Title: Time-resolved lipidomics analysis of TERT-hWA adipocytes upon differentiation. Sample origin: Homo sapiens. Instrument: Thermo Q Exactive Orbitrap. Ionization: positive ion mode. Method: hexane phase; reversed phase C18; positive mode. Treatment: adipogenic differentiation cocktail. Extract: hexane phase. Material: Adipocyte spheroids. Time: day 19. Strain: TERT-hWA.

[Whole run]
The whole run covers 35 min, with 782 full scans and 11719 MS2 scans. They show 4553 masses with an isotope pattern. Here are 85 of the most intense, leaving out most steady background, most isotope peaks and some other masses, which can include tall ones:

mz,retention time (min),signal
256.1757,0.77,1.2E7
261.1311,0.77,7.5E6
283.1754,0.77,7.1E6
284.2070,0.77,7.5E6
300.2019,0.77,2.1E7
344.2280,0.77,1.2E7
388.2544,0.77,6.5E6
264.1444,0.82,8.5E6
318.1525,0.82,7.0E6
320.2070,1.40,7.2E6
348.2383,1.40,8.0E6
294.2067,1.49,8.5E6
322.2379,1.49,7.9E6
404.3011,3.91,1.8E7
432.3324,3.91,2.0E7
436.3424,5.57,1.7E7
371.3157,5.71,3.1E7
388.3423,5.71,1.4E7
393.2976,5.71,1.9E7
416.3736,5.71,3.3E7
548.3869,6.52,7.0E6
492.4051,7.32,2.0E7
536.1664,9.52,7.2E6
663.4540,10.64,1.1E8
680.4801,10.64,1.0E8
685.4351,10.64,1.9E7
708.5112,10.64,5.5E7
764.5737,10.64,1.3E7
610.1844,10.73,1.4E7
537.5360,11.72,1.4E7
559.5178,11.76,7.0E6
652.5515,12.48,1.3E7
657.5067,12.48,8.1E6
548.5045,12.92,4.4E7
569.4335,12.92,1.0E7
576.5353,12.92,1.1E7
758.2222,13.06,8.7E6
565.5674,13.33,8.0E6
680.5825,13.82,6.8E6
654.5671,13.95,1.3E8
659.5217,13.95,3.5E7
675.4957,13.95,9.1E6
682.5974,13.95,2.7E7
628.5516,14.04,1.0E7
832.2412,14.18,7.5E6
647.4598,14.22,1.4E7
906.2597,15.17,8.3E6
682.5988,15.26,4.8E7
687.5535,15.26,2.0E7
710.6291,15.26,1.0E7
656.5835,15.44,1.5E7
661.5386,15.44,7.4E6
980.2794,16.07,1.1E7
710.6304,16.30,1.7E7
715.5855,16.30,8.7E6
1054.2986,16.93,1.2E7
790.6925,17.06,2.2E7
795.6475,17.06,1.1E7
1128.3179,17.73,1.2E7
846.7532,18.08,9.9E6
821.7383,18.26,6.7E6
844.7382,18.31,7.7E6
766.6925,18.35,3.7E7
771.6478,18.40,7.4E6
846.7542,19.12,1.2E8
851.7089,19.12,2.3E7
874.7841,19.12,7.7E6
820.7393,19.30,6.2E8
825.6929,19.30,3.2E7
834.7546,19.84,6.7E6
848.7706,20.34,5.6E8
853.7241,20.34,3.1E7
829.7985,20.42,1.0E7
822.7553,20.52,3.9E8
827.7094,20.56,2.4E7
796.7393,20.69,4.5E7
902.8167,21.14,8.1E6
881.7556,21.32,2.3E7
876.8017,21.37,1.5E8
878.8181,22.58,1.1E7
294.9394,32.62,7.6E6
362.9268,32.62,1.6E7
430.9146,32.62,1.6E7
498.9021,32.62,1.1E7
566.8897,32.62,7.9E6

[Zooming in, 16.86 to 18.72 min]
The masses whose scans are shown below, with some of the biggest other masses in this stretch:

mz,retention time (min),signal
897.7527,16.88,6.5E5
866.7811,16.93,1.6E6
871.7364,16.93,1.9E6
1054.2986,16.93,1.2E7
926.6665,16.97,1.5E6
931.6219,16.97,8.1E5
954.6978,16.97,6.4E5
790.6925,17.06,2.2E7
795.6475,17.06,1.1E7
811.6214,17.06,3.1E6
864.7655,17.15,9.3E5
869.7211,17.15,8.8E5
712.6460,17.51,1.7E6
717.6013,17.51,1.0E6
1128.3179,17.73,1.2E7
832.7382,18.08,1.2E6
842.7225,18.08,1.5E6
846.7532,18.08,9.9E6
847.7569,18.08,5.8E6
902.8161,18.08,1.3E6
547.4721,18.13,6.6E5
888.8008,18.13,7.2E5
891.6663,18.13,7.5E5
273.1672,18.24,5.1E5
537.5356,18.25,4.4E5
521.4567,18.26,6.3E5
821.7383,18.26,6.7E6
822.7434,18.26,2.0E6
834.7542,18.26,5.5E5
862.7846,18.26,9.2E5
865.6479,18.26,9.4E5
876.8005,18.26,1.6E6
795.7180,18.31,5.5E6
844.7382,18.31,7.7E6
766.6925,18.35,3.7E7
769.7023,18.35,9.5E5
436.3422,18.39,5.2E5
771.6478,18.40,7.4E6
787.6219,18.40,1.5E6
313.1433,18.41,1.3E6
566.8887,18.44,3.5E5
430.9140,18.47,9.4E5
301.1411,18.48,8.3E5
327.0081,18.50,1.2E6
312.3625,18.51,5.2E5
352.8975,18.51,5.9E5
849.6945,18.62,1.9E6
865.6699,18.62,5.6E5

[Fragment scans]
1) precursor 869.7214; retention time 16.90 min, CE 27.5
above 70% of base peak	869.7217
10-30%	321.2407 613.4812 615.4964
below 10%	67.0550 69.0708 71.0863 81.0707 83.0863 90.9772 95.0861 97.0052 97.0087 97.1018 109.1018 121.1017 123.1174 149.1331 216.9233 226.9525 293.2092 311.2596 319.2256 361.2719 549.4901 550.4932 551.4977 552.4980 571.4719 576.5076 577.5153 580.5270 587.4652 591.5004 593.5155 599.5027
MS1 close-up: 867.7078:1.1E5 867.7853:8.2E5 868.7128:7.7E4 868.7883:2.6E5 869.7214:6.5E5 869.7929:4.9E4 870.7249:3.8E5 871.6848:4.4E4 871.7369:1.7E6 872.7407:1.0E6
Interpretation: Tentative composition C53H98NaO7+.
Peak assignments: 71.0863 C5H11+ | 81.0707 C6H9+ | 83.0863 C6H11+ | 95.0861 C7H11+ | 97.1018 C7H13+ | 109.1018 C8H13+ | 123.1174 C9H15+ | 293.2092 C16H30NaO3+ | 319.2256 C18H32NaO3+ | 321.2407 C18H34NaO3+ | 549.4901 C35H65O4+ | 571.4719 C35H64NaO4+ | 587.4652 C35H64NaO5+ | 613.4812 C37H66NaO5+ | 615.4964 C37H68NaO5+ | 869.7217 precursor

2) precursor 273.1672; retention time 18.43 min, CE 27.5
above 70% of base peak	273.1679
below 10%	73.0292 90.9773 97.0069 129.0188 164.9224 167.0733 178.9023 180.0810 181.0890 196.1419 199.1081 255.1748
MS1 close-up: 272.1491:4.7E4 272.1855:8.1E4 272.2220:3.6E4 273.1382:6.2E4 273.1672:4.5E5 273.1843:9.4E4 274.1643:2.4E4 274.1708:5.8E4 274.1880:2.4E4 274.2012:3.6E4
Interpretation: Ion formula C12H26NaO5+; adduct and structure open. Another ion of the same compound would help confirm this.

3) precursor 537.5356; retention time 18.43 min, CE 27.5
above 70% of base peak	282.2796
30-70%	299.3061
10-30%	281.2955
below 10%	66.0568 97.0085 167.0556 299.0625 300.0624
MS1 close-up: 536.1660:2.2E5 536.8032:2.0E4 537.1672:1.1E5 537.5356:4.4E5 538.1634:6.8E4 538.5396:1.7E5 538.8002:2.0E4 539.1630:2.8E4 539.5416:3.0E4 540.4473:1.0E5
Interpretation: Tentative composition C34H69N2O2+. This spectrum alone may not be enough to confirm it. Confidence 0.83.
Peak assignments: 281.2955 C18H37N2+ | 282.2796 C18H36NO+ | 299.3061 C18H39N2O+
Chance of each structure for C34H68N2O2 [M+H]+: N-[2-(hexadecanoylamino)ethyl]hexadecanamide, CCCCCCCCCCCCCCCC(=O)NCCNC(=O)CCCCCCCCCCCCCCC, p=0.48 | other, p=0.52

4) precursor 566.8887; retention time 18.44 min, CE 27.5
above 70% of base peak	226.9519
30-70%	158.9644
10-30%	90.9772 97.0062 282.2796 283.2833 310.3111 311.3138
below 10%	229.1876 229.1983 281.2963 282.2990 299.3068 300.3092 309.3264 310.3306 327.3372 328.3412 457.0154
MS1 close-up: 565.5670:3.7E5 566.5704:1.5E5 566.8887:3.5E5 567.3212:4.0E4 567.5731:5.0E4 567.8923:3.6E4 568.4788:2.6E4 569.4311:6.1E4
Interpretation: Likely salt cluster ion. Confidence 0.82.

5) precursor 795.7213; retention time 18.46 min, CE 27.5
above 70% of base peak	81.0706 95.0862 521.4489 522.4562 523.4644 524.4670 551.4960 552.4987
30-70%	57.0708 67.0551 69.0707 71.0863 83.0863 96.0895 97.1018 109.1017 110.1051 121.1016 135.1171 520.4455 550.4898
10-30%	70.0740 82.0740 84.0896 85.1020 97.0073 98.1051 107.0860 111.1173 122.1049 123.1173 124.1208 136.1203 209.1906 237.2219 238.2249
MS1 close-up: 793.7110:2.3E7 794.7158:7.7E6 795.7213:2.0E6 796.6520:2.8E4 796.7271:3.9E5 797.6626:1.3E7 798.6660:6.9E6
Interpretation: Low-mass fragments fit 135.1171 C10H15+, 123.1173 C9H15+, 121.1016 C9H13+, 111.1173 C8H15+, 109.1017 C8H13+, 107.0860 C8H11+, 97.1018 C7H13+, 95.0862 C7H11+, 85.1020 C6H13+, 83.0863 C6H11+, 81.0706 C6H9+, 71.0863 C5H11+, 69.0707 C5H9+, 67.0551 C5H7+.

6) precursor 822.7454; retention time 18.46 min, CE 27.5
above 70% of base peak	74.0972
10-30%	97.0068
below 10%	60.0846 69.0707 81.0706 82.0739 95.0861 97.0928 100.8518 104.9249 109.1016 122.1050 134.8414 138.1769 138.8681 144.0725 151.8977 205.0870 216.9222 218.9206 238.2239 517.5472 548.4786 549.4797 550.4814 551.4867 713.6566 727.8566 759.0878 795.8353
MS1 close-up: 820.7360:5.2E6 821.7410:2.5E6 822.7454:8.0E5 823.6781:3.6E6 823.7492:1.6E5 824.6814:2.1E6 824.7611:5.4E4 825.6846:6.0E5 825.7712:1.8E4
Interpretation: Low-mass fragments fit 109.1016 C8H13+, 95.0861 C7H11+, 81.0706 C6H9+, 74.0972 C4H12N+, 69.0707 C5H9+.

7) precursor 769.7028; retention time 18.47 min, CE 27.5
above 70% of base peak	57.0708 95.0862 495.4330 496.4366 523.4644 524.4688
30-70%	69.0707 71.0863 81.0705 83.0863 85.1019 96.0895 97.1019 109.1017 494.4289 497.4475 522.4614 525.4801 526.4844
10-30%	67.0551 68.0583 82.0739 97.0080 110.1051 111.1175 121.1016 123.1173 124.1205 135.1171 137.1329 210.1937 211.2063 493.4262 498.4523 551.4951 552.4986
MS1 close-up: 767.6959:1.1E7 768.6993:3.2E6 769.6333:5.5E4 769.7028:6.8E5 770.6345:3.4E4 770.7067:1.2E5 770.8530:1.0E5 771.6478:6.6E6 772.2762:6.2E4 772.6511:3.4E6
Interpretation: Low-mass fragments fit 137.1329 C10H17+, 135.1171 C10H15+, 123.1173 C9H15+, 121.1016 C9H13+, 111.1175 C8H15+, 109.1017 C8H13+, 97.1019 C7H13+, 95.0862 C7H11+, 85.1019 C6H13+, 83.0863 C6H11+, 81.0705 C6H9+, 71.0863 C5H11+, 69.0707 C5H9+, 67.0551 C5H7+.

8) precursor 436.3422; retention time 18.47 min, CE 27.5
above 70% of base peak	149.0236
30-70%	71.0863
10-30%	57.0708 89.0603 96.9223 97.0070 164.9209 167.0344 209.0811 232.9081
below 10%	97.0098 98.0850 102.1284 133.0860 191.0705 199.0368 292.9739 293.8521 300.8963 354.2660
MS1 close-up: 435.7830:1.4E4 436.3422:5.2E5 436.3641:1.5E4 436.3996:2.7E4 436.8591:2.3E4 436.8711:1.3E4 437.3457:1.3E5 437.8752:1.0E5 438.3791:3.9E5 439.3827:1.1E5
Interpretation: Tentatively Diisononyl phthalate, CC(C)CCCCCCOC(=O)c1ccccc1C(=O)OCCCCCCC(C)C or a related isomer (C26H42O4, [M+NH4]+). Confidence 0.55. Likely class: Benzene and substituted derivatives.
Peak assignments: 57.0708 C4H9+ | 71.0863 C5H11+ | 149.0236 C8H5O3+ | 167.0344 C8H7O4+ | 191.0705 C11H11O3+ | 209.0811 C11H13O4+ | 354.2660 C20H36NO4+ loss of C6H10
Chance of each structure for C26H42O4 [M+NH4]+: Diisononyl phthalate, CC(C)CCCCCCOC(=O)c1ccccc1C(=O)OCCCCCCC(C)C, p=0.33 | Dinonyl phthalate, CCCCCCCCCOC(=O)c1ccccc1C(=O)OCCCCCCCCC, p=0.05 | Octyl decyl phthalate, CCCCCCCCCCOC(=O)c1ccccc1C(=O)OCCCCCCCC, p=0.03 | other, p=0.59

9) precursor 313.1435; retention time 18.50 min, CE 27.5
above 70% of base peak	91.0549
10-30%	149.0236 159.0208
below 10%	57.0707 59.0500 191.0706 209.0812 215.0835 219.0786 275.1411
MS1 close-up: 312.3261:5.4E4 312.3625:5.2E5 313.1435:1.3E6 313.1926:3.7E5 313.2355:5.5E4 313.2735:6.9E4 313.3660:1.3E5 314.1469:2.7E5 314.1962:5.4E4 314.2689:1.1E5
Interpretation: [M+H]+ of C19H20O4; probably Benzyl butyl phthalate, CCCCOC(=O)c1ccccc1C(=O)OCc1ccccc1 or a near isomer. Confidence 0.83. Likely class: Benzene and substituted derivatives.
Peak assignments: 59.0500 C3H7O+ | 91.0549 C7H7+ | 149.0236 C8H5O3+ | 209.0812 C11H13O4+

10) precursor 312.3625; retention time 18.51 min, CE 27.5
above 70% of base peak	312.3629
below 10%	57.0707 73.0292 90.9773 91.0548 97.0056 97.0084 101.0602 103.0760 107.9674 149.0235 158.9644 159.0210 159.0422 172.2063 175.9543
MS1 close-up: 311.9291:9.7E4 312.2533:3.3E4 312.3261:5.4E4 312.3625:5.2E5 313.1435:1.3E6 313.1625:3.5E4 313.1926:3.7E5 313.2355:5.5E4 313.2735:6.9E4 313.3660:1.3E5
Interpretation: Tentative composition C21H46N+. This spectrum alone may not be enough to confirm it.

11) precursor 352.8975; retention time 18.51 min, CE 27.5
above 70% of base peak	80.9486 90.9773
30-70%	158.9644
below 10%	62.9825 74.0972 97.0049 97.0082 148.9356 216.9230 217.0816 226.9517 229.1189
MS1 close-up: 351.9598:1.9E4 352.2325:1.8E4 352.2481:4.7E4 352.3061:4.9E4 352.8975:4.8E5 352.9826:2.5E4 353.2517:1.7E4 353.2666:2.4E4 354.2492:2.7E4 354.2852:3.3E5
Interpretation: Likely inorganic or metal-containing ion. Confidence 0.80.

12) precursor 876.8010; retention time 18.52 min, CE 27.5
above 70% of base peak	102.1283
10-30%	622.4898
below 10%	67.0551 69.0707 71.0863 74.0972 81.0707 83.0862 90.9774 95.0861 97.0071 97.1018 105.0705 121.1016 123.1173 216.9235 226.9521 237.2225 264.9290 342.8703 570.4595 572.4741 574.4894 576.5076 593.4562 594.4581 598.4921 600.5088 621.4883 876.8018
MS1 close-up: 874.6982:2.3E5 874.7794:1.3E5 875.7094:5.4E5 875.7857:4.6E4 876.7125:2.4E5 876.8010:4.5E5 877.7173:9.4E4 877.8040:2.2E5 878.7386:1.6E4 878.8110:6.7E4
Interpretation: Tentative composition C55H106NO6+. This scan alone may not settle the call. Confidence 0.80.
Peak assignments: 81.0707 C6H9+ | 95.0861 C7H11+ | 121.1016 C9H13+ | 876.8018 precursor

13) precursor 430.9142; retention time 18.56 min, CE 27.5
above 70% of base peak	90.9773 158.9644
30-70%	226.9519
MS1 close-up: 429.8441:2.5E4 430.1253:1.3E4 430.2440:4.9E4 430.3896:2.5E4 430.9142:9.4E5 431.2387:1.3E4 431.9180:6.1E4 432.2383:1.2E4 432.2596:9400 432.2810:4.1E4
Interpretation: Likely salt cluster ion. Confidence 0.84.

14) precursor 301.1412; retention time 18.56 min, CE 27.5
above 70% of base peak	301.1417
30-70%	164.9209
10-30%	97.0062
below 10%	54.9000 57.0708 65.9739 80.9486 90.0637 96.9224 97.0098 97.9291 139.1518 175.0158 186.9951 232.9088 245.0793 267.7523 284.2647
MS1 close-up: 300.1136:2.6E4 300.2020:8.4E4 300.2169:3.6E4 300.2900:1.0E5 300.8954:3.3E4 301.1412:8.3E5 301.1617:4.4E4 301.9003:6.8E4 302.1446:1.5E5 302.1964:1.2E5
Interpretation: Tentative composition C16H22NaO4+. This scan alone may not settle the call.

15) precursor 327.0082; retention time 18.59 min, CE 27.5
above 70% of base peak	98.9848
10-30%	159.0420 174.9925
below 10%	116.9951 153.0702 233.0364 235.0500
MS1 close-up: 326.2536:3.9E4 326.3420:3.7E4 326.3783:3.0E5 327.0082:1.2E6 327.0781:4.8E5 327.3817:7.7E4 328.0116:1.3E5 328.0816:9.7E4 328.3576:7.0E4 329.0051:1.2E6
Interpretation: Tentative composition C9H19Cl3O4P+.

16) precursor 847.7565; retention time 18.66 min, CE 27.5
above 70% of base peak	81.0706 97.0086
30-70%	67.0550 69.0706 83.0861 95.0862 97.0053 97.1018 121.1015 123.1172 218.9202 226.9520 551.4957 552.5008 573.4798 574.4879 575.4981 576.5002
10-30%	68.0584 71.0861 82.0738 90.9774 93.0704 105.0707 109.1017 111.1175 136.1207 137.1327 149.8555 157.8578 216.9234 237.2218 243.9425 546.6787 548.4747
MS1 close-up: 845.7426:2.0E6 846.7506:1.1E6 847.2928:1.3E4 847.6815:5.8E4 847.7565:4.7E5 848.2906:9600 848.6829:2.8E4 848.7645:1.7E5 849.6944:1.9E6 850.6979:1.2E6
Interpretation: Low-mass fragments fit 137.1327 C10H17+, 123.1172 C9H15+, 121.1015 C9H13+, 111.1175 C8H15+, 109.1017 C8H13+, 105.0707 C8H9+, 97.1018 C7H13+, 95.0862 C7H11+, 93.0704 C7H9+, 83.0861 C6H11+, 81.0706 C6H9+, 71.0861 C5H11+, 69.0706 C5H9+, 67.0550 C5H7+.

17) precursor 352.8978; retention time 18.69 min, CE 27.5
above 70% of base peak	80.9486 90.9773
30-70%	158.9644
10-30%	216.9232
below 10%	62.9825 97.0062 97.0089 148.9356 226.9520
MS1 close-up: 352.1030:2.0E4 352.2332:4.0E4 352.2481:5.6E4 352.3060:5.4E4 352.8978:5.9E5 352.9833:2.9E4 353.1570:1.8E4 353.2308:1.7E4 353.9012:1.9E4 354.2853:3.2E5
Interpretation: Likely inorganic or metal-containing ion. Confidence 0.80.

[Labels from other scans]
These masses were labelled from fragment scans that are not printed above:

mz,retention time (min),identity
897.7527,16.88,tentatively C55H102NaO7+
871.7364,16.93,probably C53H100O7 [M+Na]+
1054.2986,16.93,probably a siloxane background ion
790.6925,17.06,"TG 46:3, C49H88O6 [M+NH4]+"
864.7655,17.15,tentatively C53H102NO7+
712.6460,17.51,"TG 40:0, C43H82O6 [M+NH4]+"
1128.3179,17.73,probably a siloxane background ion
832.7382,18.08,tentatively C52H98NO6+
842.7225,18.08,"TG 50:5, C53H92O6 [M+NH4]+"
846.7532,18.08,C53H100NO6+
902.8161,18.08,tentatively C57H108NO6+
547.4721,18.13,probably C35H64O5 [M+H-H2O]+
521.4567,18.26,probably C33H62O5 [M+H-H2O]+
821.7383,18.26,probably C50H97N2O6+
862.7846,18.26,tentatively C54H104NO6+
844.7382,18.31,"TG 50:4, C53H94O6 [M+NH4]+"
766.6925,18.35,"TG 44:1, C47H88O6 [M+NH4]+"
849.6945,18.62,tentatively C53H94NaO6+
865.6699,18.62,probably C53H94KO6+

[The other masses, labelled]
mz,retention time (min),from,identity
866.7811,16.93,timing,probably [M+NH4]+ of the molecule that gives 871.7364 (C53H100O7)
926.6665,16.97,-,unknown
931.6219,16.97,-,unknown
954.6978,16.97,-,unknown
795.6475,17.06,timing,probably [M+Na]+ of the molecule that gives 790.6925 (TG 46:3)
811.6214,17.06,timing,probably [M+K]+ of the molecule that gives 790.6925 (TG 46:3)
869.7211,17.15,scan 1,tentatively C53H98NaO7+
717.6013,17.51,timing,probably [M+Na]+ of the molecule that gives 712.6460 (TG 40:0)
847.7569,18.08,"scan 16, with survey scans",probably an isotope peak of 846.7532
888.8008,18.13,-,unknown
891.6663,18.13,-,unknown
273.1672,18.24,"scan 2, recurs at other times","probably C12H26NaO5+ (perhaps background, or a peak's tail)"
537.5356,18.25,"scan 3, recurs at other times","tentatively C34H69N2O2+ (perhaps background, or a peak's tail)"
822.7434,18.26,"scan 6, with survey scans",probably an isotope peak of 821.7383
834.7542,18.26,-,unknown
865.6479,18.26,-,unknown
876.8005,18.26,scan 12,tentatively C55H106NO6+
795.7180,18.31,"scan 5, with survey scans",probably an isotope peak of 792.7079
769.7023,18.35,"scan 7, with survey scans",probably an isotope peak of 766.6925
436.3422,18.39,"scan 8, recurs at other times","tentatively Diisononyl phthalate or an isomer, C26H42O4 [M+NH4]+, usually a lab contaminant (perhaps background, or a peak's tail)"
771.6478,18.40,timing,probably [M+Na]+ of the molecule that gives 766.6925 (TG 44:1)
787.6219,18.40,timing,probably [M+K]+ of the molecule that gives 766.6925 (TG 44:1)
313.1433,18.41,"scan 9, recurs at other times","likely Benzyl butyl phthalate or an isomer, C19H20O4 [M+H]+, usually a lab contaminant (perhaps background, or a peak's tail)"
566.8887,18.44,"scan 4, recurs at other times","probably a salt cluster ion (perhaps background, or a peak's tail)"
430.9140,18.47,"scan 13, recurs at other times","probably a salt cluster ion (perhaps background, or a peak's tail)"
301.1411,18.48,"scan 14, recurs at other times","tentatively C16H22NaO4+ (perhaps background, or a peak's tail)"
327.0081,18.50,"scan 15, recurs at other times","tentatively C9H19Cl3O4P+ (perhaps background, or a peak's tail)"
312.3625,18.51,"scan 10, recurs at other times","tentatively C21H46N+ (perhaps background, or a peak's tail)"
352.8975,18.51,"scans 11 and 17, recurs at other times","probably an inorganic or metal-containing ion (perhaps background, or a peak's tail)"

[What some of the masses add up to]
- At 16.93 min, 2 masses probably come from one molecule, C53H100O7: 871.7364 [M+Na]+ and 866.7811 [M+NH4]+.
- At 17.06 min, 3 masses probably come from one molecule, TG 46:3 (C49H88O6): 790.6925 [M+NH4]+, 795.6475 [M+Na]+ and 811.6214 [M+K]+.
- At 17.51 min, 2 masses probably come from one molecule, TG 40:0 (C43H82O6): 712.6460 [M+NH4]+ and 717.6013 [M+Na]+.
- At 18.35 min, 3 masses probably come from one molecule, TG 44:1 (C47H88O6): 766.6925 [M+NH4]+, 771.6478 [M+Na]+ and 787.6219 [M+K]+.